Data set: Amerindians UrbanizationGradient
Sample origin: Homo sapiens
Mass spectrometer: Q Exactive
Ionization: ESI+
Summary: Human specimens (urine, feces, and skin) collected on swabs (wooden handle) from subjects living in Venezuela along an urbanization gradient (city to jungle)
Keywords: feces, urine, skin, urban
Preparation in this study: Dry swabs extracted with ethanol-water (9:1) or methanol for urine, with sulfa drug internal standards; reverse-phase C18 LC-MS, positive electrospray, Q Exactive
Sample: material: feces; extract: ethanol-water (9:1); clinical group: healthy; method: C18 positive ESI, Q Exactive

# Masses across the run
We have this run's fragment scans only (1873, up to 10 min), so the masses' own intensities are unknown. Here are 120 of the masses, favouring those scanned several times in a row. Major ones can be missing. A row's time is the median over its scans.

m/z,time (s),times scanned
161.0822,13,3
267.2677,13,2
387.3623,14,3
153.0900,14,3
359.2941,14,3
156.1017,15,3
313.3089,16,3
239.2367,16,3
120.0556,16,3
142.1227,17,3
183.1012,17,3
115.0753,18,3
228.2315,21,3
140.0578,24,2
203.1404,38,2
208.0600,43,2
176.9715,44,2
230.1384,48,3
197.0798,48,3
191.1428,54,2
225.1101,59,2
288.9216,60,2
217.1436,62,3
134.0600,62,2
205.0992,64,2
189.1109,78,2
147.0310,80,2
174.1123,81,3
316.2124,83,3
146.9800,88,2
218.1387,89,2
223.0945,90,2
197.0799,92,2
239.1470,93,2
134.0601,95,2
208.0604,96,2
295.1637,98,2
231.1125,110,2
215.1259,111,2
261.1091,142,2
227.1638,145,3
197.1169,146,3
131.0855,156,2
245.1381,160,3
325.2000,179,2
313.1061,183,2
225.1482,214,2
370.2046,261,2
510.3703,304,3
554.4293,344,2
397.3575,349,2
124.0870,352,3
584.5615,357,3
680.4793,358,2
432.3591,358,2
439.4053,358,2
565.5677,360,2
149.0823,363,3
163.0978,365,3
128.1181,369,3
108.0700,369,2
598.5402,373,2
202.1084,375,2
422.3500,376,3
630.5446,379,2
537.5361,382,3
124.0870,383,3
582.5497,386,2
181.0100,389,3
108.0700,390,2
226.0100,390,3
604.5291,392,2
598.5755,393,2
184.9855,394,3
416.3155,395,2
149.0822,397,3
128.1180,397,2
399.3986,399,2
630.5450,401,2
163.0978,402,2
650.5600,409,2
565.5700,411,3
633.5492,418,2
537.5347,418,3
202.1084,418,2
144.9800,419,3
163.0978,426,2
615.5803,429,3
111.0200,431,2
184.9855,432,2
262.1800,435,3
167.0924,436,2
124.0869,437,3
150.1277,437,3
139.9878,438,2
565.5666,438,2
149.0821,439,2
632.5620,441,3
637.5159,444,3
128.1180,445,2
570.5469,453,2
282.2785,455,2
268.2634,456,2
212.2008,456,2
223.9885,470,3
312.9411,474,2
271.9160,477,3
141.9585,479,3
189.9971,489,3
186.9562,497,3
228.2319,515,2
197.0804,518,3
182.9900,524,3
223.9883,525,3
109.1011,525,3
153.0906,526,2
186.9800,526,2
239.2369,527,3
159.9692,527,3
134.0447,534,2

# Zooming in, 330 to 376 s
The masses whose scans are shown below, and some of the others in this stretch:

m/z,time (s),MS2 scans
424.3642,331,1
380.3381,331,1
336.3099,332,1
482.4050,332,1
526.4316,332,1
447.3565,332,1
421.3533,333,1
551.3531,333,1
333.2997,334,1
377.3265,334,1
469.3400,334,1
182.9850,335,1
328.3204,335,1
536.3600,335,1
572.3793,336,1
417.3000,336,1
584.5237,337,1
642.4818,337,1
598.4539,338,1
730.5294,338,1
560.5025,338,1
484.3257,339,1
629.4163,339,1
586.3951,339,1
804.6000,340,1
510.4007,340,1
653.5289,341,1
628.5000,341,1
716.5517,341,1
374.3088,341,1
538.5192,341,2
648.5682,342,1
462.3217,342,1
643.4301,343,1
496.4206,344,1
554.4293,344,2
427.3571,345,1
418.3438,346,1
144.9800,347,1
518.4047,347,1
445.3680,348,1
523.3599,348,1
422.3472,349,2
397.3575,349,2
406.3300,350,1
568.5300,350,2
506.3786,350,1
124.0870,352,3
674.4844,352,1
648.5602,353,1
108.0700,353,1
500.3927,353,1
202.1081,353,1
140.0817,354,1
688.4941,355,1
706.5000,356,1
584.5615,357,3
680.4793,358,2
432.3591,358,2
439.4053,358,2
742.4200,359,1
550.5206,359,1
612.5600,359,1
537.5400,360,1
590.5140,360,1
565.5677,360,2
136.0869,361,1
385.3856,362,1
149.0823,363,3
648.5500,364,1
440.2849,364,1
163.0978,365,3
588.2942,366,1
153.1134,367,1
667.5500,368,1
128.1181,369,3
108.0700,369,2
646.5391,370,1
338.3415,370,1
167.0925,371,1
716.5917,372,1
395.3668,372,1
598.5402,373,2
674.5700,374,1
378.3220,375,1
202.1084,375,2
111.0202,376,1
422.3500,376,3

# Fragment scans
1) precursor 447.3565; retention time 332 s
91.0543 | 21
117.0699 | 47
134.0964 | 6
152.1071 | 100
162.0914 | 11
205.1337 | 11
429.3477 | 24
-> Mass differences fit H2O to 429.3477. Tentative formulas, best first: C27H47N2O3+ 0.89. The first would be C27H46N2O3 as [M+H]+. If C27H47N2O3+: assigned ions: 429.3477 C27H45N2O2+, 205.1337 C12H17N2O+, 162.0914 C10H12NO+, 152.1071 C9H14NO+, 134.0964 C9H12N+, 117.0699 C9H9+, 91.0543 C7H7+. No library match.

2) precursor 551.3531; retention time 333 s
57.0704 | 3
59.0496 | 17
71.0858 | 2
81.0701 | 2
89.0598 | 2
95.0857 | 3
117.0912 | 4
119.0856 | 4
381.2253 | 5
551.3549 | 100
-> Best ion formula, uncertain: C29H52NaO8+. This scan alone may not settle the call. Estimated probability 0.61.
Possible structures for C29H52O8 [M+Na]+ (probability): CCCCCCC(C)(C)c1ccc(OCCOCCOCCOCCOCCOCCOCCO)cc1: 0.19 | CCCCCCCCCc1ccc(OCCOCCOCCOCCOCCOCCOCCO)cc1: 0.03 | something else: 0.78
Assigned peaks: m/z 57.0704 C4H9+ | m/z 59.0496 C3H7O+ | m/z 71.0858 C5H11+ | m/z 81.0701 C6H9+ | m/z 95.0857 C7H11+ | m/z 117.0912 C6H13O2+ | m/z 119.0856 C9H11+ | m/z 551.3549 C29H52NaO8+ precursor

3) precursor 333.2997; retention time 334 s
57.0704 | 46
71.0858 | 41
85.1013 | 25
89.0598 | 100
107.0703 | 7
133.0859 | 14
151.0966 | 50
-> [M+H]+ of C19H40O4; a weak lead is 2-[2-(2-tridecoxyethoxy)ethoxy]ethanol, CCCCCCCCCCCCCOCCOCCOCCO or something close to it. Estimated probability 0.65. Class: Organooxygen compounds.
Assigned peaks: m/z 57.0704 C4H9+ | m/z 71.0858 C5H11+ | m/z 85.1013 C6H13+ | m/z 107.0703 C4H11O3+ | m/z 151.0966 C6H15O4+

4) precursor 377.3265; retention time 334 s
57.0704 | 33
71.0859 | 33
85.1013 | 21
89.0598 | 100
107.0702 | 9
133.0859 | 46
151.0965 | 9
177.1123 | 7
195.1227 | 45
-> [M+H]+ of C21H44O5; a weak lead is 2-[2-[2-(2-tridecoxyethoxy)ethoxy]ethoxy]ethanol, CCCCCCCCCCCCCOCCOCCOCCOCCO or something close to it. Estimated probability 0.58. Class: Organooxygen compounds.
Assigned peaks: m/z 57.0704 C4H9+ | m/z 71.0859 C5H11+ | m/z 85.1013 C6H13+ | m/z 107.0702 C4H11O3+ | m/z 151.0965 C6H15O4+ | m/z 195.1227 C8H19O5+

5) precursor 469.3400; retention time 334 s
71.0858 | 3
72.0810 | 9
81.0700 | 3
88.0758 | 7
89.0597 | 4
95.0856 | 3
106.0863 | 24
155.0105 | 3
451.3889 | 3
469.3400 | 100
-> Low-mass fragments fit 106.0863 C4H12NO2+, 95.0856 C7H11+, 89.0597 C4H9O2+, 88.0758 C4H10NO+, 81.0700 C6H9+, 72.0810 C4H10N+, 71.0858 C5H11+. No formula scored well. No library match.

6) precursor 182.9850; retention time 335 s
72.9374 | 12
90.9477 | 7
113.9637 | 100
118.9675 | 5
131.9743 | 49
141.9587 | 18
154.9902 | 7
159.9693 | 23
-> Reads as inorganic or metal-containing ion. Estimated probability 0.80.

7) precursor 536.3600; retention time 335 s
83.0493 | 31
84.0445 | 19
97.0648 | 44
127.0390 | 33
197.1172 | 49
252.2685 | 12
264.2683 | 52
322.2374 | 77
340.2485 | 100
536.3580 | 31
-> Best ion formula, uncertain: C30H50NO7+. Estimated probability 0.53.
Assigned peaks: m/z 83.0493 C5H7O+ | m/z 84.0445 C4H6NO+ | m/z 97.0648 C6H9O+ | m/z 127.0390 C6H7O3+ | m/z 197.1172 C11H17O3+ | m/z 252.2685 C17H34N+ | m/z 264.2683 C18H34N+ | m/z 322.2374 C19H32NO3+ | m/z 340.2485 C19H34NO4+ | m/z 536.3580 C30H50NO7+ precursor

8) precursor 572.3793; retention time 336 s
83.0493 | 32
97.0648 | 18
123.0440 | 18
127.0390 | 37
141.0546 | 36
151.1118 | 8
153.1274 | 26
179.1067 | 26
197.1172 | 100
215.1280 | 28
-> Likely formula C30H50O9 ([M+NH4]+, ion C30H54NO9+). Estimated probability 0.83.
Assigned peaks: m/z 83.0493 C5H7O+ | m/z 97.0648 C6H9O+ | m/z 123.0440 C7H7O2+ | m/z 127.0390 C6H7O3+ | m/z 141.0546 C7H9O3+ | m/z 151.1118 C10H15O+ | m/z 153.1274 C10H17O+ | m/z 179.1067 C11H15O2+ | m/z 197.1172 C11H17O3+ | m/z 215.1280 C11H19O4+

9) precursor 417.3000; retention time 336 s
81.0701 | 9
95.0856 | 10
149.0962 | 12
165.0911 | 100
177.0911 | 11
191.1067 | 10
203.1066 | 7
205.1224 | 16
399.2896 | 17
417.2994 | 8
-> Composition C26H41O4+; not identified further. Estimated probability 1.00. Class: Prenol lipids.
Assigned peaks: m/z 81.0701 C6H9+ | m/z 95.0856 C7H11+ | m/z 149.0962 C10H13O+ | m/z 165.0911 C10H13O2+ | m/z 177.0911 C11H13O2+ | m/z 191.1067 C12H15O2+ | m/z 203.1066 C13H15O2+ | m/z 205.1224 C13H17O2+ | m/z 399.2896 C26H39O3+ | m/z 417.2994 C26H41O4+ precursor

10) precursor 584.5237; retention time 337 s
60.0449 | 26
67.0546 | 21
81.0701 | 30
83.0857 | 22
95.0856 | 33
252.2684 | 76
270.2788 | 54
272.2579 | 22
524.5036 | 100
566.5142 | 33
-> Composition C35H70NO5+; not identified further. Estimated probability 0.99.
Assigned peaks: m/z 60.0449 C2H6NO+ | m/z 67.0546 C5H7+ | m/z 81.0701 C6H9+ | m/z 83.0857 C6H11+ | m/z 95.0856 C7H11+ | m/z 252.2684 C17H34N+ | m/z 270.2788 C17H36NO+ | m/z 272.2579 C16H34NO2+ | m/z 524.5036 C33H66NO3+ | m/z 566.5142 C35H68NO4+

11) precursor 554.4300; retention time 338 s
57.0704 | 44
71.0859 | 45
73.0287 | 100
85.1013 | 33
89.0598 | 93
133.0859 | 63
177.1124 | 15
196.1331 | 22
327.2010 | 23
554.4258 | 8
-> Low-mass fragments fit 89.0598 C4H9O2+, 85.1013 C6H13+, 73.0287 C3H5O2+, 71.0859 C5H11+, 57.0704 C4H9+. No formula scored well. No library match.

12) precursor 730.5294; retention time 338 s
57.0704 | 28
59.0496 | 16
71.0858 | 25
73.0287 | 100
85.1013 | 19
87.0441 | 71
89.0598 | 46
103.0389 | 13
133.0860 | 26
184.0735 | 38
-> Tentative formulas, best first: C40H76NO8S+ 0.58. The first would be C40H75NO8S as [M+H]+. If C40H76NO8S+: assigned ions: 103.0389 C4H7O3+, 87.0441 C4H7O2+, 85.1013 C6H13+, 73.0287 C3H5O2+, 71.0858 C5H11+, 59.0496 C3H7O+, 57.0704 C4H9+. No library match.

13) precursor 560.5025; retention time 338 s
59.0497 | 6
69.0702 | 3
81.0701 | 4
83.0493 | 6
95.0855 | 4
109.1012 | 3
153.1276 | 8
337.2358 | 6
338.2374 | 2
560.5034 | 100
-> A weak lead: Cer 34:1;O2, C34H67NO3, [M+Na]+. This ion alone may not settle the call. Estimated probability 0.60.
Assigned peaks: m/z 59.0497 C3H7O+ | m/z 69.0702 C5H9+ | m/z 81.0701 C6H9+ | m/z 83.0493 C5H7O+ | m/z 95.0855 C7H11+ | m/z 109.1012 C8H13+ | m/z 153.1276 C10H17O+ | m/z 560.5034 C34H67NNaO3+ precursor

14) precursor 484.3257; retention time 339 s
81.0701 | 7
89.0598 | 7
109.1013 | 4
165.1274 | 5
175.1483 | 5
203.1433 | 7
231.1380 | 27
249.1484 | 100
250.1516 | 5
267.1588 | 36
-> Best ion formula, uncertain: C26H46NO7+. Estimated probability 0.80.
Assigned peaks: m/z 81.0701 C6H9+ | m/z 109.1013 C8H13+ | m/z 165.1274 C11H17O+ | m/z 175.1483 C13H19+ | m/z 203.1433 C14H19O+ | m/z 231.1380 C15H19O2+ | m/z 249.1484 C15H21O3+ | m/z 267.1588 C15H23O4+

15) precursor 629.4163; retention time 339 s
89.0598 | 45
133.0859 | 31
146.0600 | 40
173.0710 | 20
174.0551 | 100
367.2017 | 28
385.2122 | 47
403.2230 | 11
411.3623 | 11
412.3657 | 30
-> Best ion formula, uncertain: C36H57N2O7+. Estimated probability 0.53.
Assigned peaks: m/z 146.0600 C9H8NO+ | m/z 173.0710 C10H9N2O+ | m/z 174.0551 C10H8NO2+ | m/z 367.2017 C22H27N2O3+ | m/z 385.2122 C22H29N2O4+ | m/z 403.2230 C22H31N2O5+ | m/z 411.3623 C29H47O+

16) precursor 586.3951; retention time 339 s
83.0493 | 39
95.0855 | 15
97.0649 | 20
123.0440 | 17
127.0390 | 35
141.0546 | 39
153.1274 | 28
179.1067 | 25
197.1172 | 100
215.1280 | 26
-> Likely formula C31H52O9 ([M+NH4]+, ion C31H56NO9+). Estimated probability 0.78.
Assigned peaks: m/z 83.0493 C5H7O+ | m/z 95.0855 C7H11+ | m/z 97.0649 C6H9O+ | m/z 123.0440 C7H7O2+ | m/z 127.0390 C6H7O3+ | m/z 141.0546 C7H9O3+ | m/z 153.1274 C10H17O+ | m/z 179.1067 C11H15O2+ | m/z 197.1172 C11H17O3+ | m/z 215.1280 C11H19O4+

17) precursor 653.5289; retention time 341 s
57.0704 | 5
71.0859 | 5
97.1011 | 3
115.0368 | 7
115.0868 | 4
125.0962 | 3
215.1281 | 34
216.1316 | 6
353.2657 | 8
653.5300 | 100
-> Low-mass fragments fit 125.0962 C8H13O+, 115.0868 C5H11N2O+, 97.1011 C7H13+, 71.0859 C5H11+, 57.0704 C4H9+. No formula scored well. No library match.

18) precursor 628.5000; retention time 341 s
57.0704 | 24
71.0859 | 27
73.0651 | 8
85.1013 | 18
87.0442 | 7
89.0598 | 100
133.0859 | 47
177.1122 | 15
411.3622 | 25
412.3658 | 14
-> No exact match. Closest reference: Polidocanol, CCCCCCCCCCCCOCCOCCOCCOCCOCCOCCOCCOCCOCCO ([M+NH4]+ 600.4681), shifted by +28.0313 (+C2H4). That gives C32H66O10 ([M+NH4]+). Suggests C2H4 more (chain two carbons longer, or two methyls). The formula is firmer than the structure.
Assigned peaks: m/z 57.0704 C4H9+ | m/z 71.0859 C5H11+ | m/z 73.0651 C4H9O+ | m/z 85.1013 C6H13+ | m/z 87.0442 C4H7O2+ | m/z 89.0598 C4H9O2+ | m/z 133.0859 C6H13O3+ | m/z 177.1122 C8H17O4+

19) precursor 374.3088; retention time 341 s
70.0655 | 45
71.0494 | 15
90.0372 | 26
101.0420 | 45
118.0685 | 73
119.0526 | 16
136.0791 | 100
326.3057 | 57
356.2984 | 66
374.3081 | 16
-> Formula C21H43NO2S ([M+H]+), rings plus double bonds: 1. No structure assigned.
Assigned peaks: m/z 70.0655 C4H8N+ | m/z 71.0494 C4H7O+ | m/z 90.0372 C3H8NS+ | m/z 101.0420 C5H9S+ | m/z 118.0685 C5H12NS+ | m/z 119.0526 C5H11OS+ | m/z 136.0791 C5H14NOS+ | m/z 326.3057 C20H40NO2+ | m/z 356.2984 C21H42NOS+ | m/z 374.3081 C21H44NO2S+ precursor

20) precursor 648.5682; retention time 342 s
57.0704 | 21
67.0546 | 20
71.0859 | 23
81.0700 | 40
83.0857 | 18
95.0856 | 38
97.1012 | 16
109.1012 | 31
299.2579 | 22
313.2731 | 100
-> Low-mass fragments fit 109.1012 C8H13+, 97.1012 C7H13+, 95.0856 C7H11+, 83.0857 C6H11+, 81.0700 C6H9+, 71.0859 C5H11+, 67.0546 C5H7+, 57.0704 C4H9+. Tentative formulas, best first: C39H74N3O4+ 0.09. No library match.

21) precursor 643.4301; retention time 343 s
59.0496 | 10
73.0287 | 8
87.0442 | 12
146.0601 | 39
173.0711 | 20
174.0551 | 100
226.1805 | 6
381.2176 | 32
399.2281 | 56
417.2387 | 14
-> Best ion formula, uncertain: C37H59N2O7+. Estimated probability 0.70.
Assigned peaks: m/z 59.0496 C3H7O+ | m/z 73.0287 C3H5O2+ | m/z 87.0442 C4H7O2+ | m/z 146.0601 C9H8NO+ | m/z 173.0711 C10H9N2O+ | m/z 174.0551 C10H8NO2+ | m/z 226.1805 C13H24NO2+ | m/z 381.2176 C23H29N2O3+ | m/z 399.2281 C23H31N2O4+ | m/z 417.2387 C23H33N2O5+

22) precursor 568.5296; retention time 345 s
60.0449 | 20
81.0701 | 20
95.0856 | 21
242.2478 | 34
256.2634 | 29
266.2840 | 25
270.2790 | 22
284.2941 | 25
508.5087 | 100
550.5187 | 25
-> Likely formula C35H69NO4 ([M+H]+, ion C35H70NO4+). Estimated probability 0.82.
Assigned peaks: m/z 60.0449 C2H6NO+ | m/z 81.0701 C6H9+ | m/z 95.0856 C7H11+ | m/z 242.2478 C15H32NO+ | m/z 256.2634 C16H34NO+ | m/z 266.2840 C18H36N+ | m/z 270.2790 C17H36NO+ | m/z 284.2941 C18H38NO+ | m/z 508.5087 C33H66NO2+ | m/z 550.5187 C35H68NO3+

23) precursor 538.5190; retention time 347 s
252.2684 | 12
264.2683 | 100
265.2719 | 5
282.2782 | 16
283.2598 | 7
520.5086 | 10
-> Comes out with scan 13, and together they fit one molecule, C34H67NO3, as [M+Na]+ there and [M+H]+ here. Fragments are those of a ceramide. Mass fits Cer 18:1;O2/16:0, C34H67NO3, as [M+H]+.
Assigned peaks: m/z 252.2684 C17H34N+ | m/z 264.2683 C18H34N+ | m/z 282.2782 C18H36NO+ | m/z 520.5086 C34H66NO2+

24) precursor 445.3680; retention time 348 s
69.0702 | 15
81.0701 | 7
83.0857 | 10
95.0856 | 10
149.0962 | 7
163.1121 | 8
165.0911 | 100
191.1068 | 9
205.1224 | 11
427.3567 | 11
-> Likely formula C29H48O3 ([M+H]+, ion C29H49O3+). Estimated probability 0.70. Class: Prenol lipids.
Possible structures for C29H48O3 [M+H]+ (probability): Cc1c(C)c2c(c(C)c1O)CC(=O)C(C)(CCCC(C)CCCC(C)CCCC(C)C)O2: 0.09 | Cc1c(C)c2c(c(C)c1O)CCC(C)(CCCC(C)CCCC(C)CCCC1(C)CO1)O2 (in silico): 0.07 | Cc1c(C)c2c(c(C)c1O)CCC(C)(CCCC(C)CCCC(C)CCC1OC1(C)C)O2 (in silico): 0.03 | something else: 0.81
Assigned peaks: m/z 69.0702 C5H9+ | m/z 81.0701 C6H9+ | m/z 83.0857 C6H11+ | m/z 95.0856 C7H11+ | m/z 149.0962 C10H13O+ | m/z 163.1121 C11H15O+ | m/z 165.0911 C10H13O2+ | m/z 191.1068 C12H15O2+ | m/z 205.1224 C13H17O2+ | m/z 427.3567 C29H47O2+

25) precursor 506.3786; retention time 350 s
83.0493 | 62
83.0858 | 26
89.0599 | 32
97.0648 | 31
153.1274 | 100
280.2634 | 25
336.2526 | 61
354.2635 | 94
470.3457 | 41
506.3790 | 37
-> Low-mass fragments fit 89.0599 C4H9O2+, 83.0858 C6H11+, 83.0493 C5H7O+. No formula scored well. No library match.

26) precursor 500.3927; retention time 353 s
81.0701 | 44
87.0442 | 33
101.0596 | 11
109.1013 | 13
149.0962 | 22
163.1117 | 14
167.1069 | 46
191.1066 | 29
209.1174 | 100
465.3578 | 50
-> Likely formula C28H50O6 ([M+NH4]+, ion C28H54NO6+). This scan alone may not settle the call. Estimated probability 0.80.
Assigned peaks: m/z 81.0701 C6H9+ | m/z 87.0442 C4H7O2+ | m/z 101.0596 C5H9O2+ | m/z 109.1013 C8H13+ | m/z 149.0962 C10H13O+ | m/z 163.1117 C11H15O+ | m/z 167.1069 C10H15O2+ | m/z 191.1066 C12H15O2+ | m/z 209.1174 C12H17O3+ | m/z 465.3578 C28H49O5+

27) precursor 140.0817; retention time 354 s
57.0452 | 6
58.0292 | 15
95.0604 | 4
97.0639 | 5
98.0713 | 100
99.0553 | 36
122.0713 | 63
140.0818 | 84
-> Composition C6H10N3O+; not identified further. Estimated probability 1.00. Class: Organonitrogen compounds.
Assigned peaks: m/z 57.0452 C2H5N2+ | m/z 58.0292 C2H4NO+ | m/z 95.0604 C5H7N2+ | m/z 98.0713 C4H8N3+ | m/z 99.0553 C4H7N2O+ | m/z 122.0713 C6H8N3+ | m/z 140.0818 C6H10N3O+ precursor

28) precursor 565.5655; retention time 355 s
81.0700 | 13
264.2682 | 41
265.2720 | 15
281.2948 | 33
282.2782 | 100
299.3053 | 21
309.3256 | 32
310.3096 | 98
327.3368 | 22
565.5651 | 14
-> [M+H]+ of C36H72N2O2; a weak lead is N-[2-(hexadecanoylamino)ethyl]octadecanamide, CCCCCCCCCCCCCCCCCC(=O)NCCNC(=O)CCCCCCCCCCCCCCC or something close to it. Estimated probability 0.70.
Assigned peaks: m/z 81.0700 C6H9+ | m/z 264.2682 C18H34N+ | m/z 281.2948 C18H37N2+ | m/z 282.2782 C18H36NO+ | m/z 299.3053 C18H39N2O+ | m/z 309.3256 C20H41N2+ | m/z 310.3096 C20H40NO+ | m/z 327.3368 C20H43N2O+ | m/z 565.5651 C36H73N2O2+ precursor

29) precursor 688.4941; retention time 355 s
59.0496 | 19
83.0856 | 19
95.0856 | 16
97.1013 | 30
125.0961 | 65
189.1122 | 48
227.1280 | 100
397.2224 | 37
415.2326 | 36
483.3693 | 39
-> Best ion formula, uncertain: C37H70NO10+.
Assigned peaks: m/z 59.0496 C3H7O+ | m/z 83.0856 C6H11+ | m/z 95.0856 C7H11+ | m/z 97.1013 C7H13+ | m/z 125.0961 C8H13O+ | m/z 189.1122 C9H17O4+ | m/z 227.1280 C12H19O4+ | m/z 415.2326 C21H35O8+ | m/z 483.3693 C28H51O6+

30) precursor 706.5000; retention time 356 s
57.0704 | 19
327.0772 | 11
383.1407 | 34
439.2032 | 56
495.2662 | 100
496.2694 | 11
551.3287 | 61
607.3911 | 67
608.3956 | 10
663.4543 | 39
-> Best ion formula, uncertain: C42H69NNaO6+. This ion alone may not settle the call. Some main peaks are unassigned, so the spectrum may be mixed.

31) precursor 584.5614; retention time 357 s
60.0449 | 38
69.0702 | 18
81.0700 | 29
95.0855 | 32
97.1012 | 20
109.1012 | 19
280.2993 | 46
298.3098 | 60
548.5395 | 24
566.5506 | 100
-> Likely formula C36H73NO4 ([M+H]+, ion C36H74NO4+). Estimated probability 0.98.
Assigned peaks: m/z 60.0449 C2H6NO+ | m/z 69.0702 C5H9+ | m/z 81.0700 C6H9+ | m/z 95.0855 C7H11+ | m/z 97.1012 C7H13+ | m/z 109.1012 C8H13+ | m/z 280.2993 C19H38N+ | m/z 298.3098 C19H40NO+ | m/z 548.5395 C36H70NO2+ | m/z 566.5506 C36H72NO3+

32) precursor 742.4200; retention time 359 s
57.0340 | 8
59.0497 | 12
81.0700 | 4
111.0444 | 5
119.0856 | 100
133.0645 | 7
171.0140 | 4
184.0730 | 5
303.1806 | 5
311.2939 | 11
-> Low-mass fragments fit 119.0856 C9H11+, 111.0444 C6H7O2+, 59.0497 C3H7O+, 57.0340 C3H5O+. No formula scored well. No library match.

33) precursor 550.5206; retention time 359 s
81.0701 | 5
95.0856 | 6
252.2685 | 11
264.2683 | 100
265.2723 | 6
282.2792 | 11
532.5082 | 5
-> Lipid: Cer 18:1;O2/17:1 (C35H67NO3, [M+H]+).
Assigned peaks: m/z 81.0701 C6H9+ | m/z 95.0856 C7H11+ | m/z 252.2685 C17H34N+ | m/z 264.2683 C18H34N+ | m/z 282.2792 C18H36NO+ | m/z 532.5082 C35H66NO2+

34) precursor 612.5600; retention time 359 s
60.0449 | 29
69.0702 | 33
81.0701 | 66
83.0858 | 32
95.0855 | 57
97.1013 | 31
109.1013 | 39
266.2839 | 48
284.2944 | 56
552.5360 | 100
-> Low-mass fragments fit 109.1013 C8H13+, 97.1013 C7H13+, 95.0855 C7H11+, 83.0858 C6H11+, 81.0701 C6H9+, 69.0702 C5H9+, 60.0449 C2H6NO+. No formula scored well. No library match.

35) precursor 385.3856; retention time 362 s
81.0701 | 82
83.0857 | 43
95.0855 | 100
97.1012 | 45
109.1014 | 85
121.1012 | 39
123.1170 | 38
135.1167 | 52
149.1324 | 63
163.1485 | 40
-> Best ion formula, uncertain: C28H49+. Estimated probability 0.76.
Possible structures (probability): Campestanol, CC(C)C(C)CCC(C)C1CCC2C3CCC4CC(O)CCC4(C)C3CCC12C as [M+H-H2O]+: 0.19 | CC(CCCC(C)(C)C)C1CCC2C3CCC4CC(O)CCC4(C)C3CCC12C as [M+H-H2O]+: 0.07 | CC(C)CCCC(C)C1CCC2C3CCC4(C)C=CCCC4(C)C3CCC12C as [M+H]+: 0.03 | something else: 0.71
Assigned peaks: m/z 81.0701 C6H9+ | m/z 83.0857 C6H11+ | m/z 95.0855 C7H11+ | m/z 97.1012 C7H13+ | m/z 109.1014 C8H13+ | m/z 121.1012 C9H13+ | m/z 123.1170 C9H15+ | m/z 135.1167 C10H15+ | m/z 149.1324 C11H17+ | m/z 163.1485 C12H19+

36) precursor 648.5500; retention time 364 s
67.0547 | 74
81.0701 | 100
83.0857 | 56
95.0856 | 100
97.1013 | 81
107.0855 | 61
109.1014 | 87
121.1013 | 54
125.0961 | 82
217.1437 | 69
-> Low-mass fragments fit 121.1013 C9H13+, 109.1014 C8H13+, 107.0855 C8H11+, 97.1013 C7H13+, 95.0856 C7H11+, 83.0857 C6H11+, 81.0701 C6H9+, 67.0547 C5H7+. No formula scored well. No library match.

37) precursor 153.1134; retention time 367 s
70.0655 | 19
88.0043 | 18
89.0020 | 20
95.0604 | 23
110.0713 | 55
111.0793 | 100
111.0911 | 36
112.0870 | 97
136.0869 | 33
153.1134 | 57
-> Composition C7H13N4+; not identified further. Estimated probability 1.00.
Assigned peaks: m/z 70.0655 C4H8N+ | m/z 95.0604 C5H7N2+ | m/z 110.0713 C5H8N3+ | m/z 111.0911 C6H11N2+ | m/z 112.0870 C5H10N3+ | m/z 136.0869 C7H10N3+ | m/z 153.1134 C7H13N4+ precursor

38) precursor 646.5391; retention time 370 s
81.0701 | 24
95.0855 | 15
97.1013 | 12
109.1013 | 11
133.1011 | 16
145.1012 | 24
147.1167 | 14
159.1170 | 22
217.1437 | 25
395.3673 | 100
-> Likely formula C40H68O5 ([M+NH4]+, ion C40H72NO5+). Estimated probability 0.71.
Assigned peaks: m/z 81.0701 C6H9+ | m/z 95.0855 C7H11+ | m/z 97.1013 C7H13+ | m/z 109.1013 C8H13+ | m/z 133.1011 C10H13+ | m/z 145.1012 C11H13+ | m/z 147.1167 C11H15+ | m/z 159.1170 C12H15+ | m/z 217.1437 C11H21O4+ | m/z 395.3673 C29H47+

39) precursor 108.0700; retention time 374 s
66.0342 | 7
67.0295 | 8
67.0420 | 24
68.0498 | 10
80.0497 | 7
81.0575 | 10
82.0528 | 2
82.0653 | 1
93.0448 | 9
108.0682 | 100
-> Low-mass fragments fit 93.0448 C5H5N2+, 80.0497 C5H6N+, 68.0498 C4H6N+, 67.0295 C3H3N2+, 66.0342 C4H4N+. No formula scored well. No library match.

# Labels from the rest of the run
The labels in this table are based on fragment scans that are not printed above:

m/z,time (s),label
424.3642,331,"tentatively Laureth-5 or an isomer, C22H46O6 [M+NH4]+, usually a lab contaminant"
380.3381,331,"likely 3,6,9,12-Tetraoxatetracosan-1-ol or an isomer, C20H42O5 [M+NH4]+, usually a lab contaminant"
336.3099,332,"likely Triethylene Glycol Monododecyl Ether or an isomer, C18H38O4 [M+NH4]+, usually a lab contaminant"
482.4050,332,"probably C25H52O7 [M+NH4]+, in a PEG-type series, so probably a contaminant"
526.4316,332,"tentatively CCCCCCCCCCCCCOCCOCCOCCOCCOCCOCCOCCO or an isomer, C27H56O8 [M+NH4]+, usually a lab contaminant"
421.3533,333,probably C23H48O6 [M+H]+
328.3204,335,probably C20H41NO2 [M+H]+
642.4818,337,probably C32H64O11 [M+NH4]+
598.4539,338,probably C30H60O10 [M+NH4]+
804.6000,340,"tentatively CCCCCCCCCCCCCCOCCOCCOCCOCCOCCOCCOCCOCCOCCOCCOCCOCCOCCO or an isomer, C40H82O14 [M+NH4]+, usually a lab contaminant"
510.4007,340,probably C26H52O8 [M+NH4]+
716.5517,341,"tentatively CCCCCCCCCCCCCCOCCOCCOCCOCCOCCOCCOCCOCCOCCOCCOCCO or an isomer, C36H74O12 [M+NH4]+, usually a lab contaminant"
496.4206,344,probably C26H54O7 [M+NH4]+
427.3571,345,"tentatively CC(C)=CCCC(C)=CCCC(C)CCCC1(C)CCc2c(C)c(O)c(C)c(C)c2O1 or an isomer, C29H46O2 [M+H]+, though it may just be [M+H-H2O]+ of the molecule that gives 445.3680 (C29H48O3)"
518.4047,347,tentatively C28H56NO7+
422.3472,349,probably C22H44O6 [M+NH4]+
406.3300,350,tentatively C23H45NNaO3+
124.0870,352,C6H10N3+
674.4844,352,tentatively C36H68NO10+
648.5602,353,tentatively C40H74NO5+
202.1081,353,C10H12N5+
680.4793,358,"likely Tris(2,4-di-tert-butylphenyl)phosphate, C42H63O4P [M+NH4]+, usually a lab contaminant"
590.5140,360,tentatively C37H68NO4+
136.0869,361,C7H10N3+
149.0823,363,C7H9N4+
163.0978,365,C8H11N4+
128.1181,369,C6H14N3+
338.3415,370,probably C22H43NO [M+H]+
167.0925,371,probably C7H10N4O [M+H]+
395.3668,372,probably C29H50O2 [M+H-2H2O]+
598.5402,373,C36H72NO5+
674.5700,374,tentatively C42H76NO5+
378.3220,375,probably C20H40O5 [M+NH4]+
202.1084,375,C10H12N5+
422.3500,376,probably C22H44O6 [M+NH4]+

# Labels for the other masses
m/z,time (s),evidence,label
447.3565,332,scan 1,unknown
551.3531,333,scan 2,tentatively C29H52NaO8+
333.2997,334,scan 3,"tentatively 2-[2-(2-tridecoxyethoxy)ethoxy]ethanol or an isomer, C19H40O4 [M+H]+, usually a lab contaminant"
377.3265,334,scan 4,"tentatively 2-[2-[2-(2-tridecoxyethoxy)ethoxy]ethoxy]ethanol or an isomer, C21H44O5 [M+H]+, usually a lab contaminant"
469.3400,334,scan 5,unknown
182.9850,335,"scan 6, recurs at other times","probably an inorganic or metal-containing ion (perhaps background, or a peak's tail)"
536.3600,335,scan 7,tentatively C30H50NO7+
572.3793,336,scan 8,probably C30H50O9 [M+NH4]+
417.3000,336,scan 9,C26H41O4+
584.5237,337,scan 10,C35H70NO5+
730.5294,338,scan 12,unknown
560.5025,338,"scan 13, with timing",probably [M+Na]+ of the molecule that gives 538.5192 (Cer 18:1;O2/16:0)
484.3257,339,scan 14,tentatively C26H46NO7+
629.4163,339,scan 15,tentatively C36H57N2O7+
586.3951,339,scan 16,probably C31H52O9 [M+NH4]+
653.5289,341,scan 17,unknown
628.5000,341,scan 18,probably C32H66O10 [M+NH4]+
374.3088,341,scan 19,probably C21H43NO2S [M+H]+
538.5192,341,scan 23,"Cer 18:1;O2/16:0, C34H67NO3 [M+H]+"
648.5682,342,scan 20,unknown
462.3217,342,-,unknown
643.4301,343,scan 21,tentatively C37H59N2O7+
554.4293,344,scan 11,unknown
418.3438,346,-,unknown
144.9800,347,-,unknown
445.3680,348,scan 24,probably C29H48O3 [M+H]+
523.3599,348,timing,probably [M+2Na-H]+ of the molecule that gives 496.4206 (C26H54O7)
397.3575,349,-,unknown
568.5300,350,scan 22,probably C35H69NO4 [M+H]+
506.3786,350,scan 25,unknown
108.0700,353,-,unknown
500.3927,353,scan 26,probably C28H50O6 [M+NH4]+
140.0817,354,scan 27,C6H10N3O+
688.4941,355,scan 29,tentatively C37H70NO10+
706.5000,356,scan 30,tentatively C42H69NNaO6+ (the spectrum may be mixed)
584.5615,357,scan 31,probably C36H73NO4 [M+H]+
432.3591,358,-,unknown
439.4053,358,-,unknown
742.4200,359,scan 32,unknown
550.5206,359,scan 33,"Cer 18:1;O2/17:1, C35H67NO3 [M+H]+"
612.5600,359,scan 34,unknown
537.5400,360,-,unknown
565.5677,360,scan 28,"tentatively N-[2-(hexadecanoylamino)ethyl]octadecanamide or an isomer, C36H72N2O2 [M+H]+, usually a lab contaminant"
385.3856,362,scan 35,tentatively C28H49+
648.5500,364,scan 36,unknown
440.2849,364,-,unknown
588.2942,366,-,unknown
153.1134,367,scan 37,C7H13N4+
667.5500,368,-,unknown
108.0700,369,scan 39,unknown
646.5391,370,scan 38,probably C40H68O5 [M+NH4]+
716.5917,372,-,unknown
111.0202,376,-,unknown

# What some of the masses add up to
- At 341 s, 2 masses probably come from one molecule, Cer 18:1;O2/16:0 (C34H67NO3): 538.5192 [M+H]+ and 560.5025 [M+Na]+.
- At 344 s, 2 masses probably come from one molecule, C26H54O7: 496.4206 [M+NH4]+ and 523.3599 [M+2Na-H]+.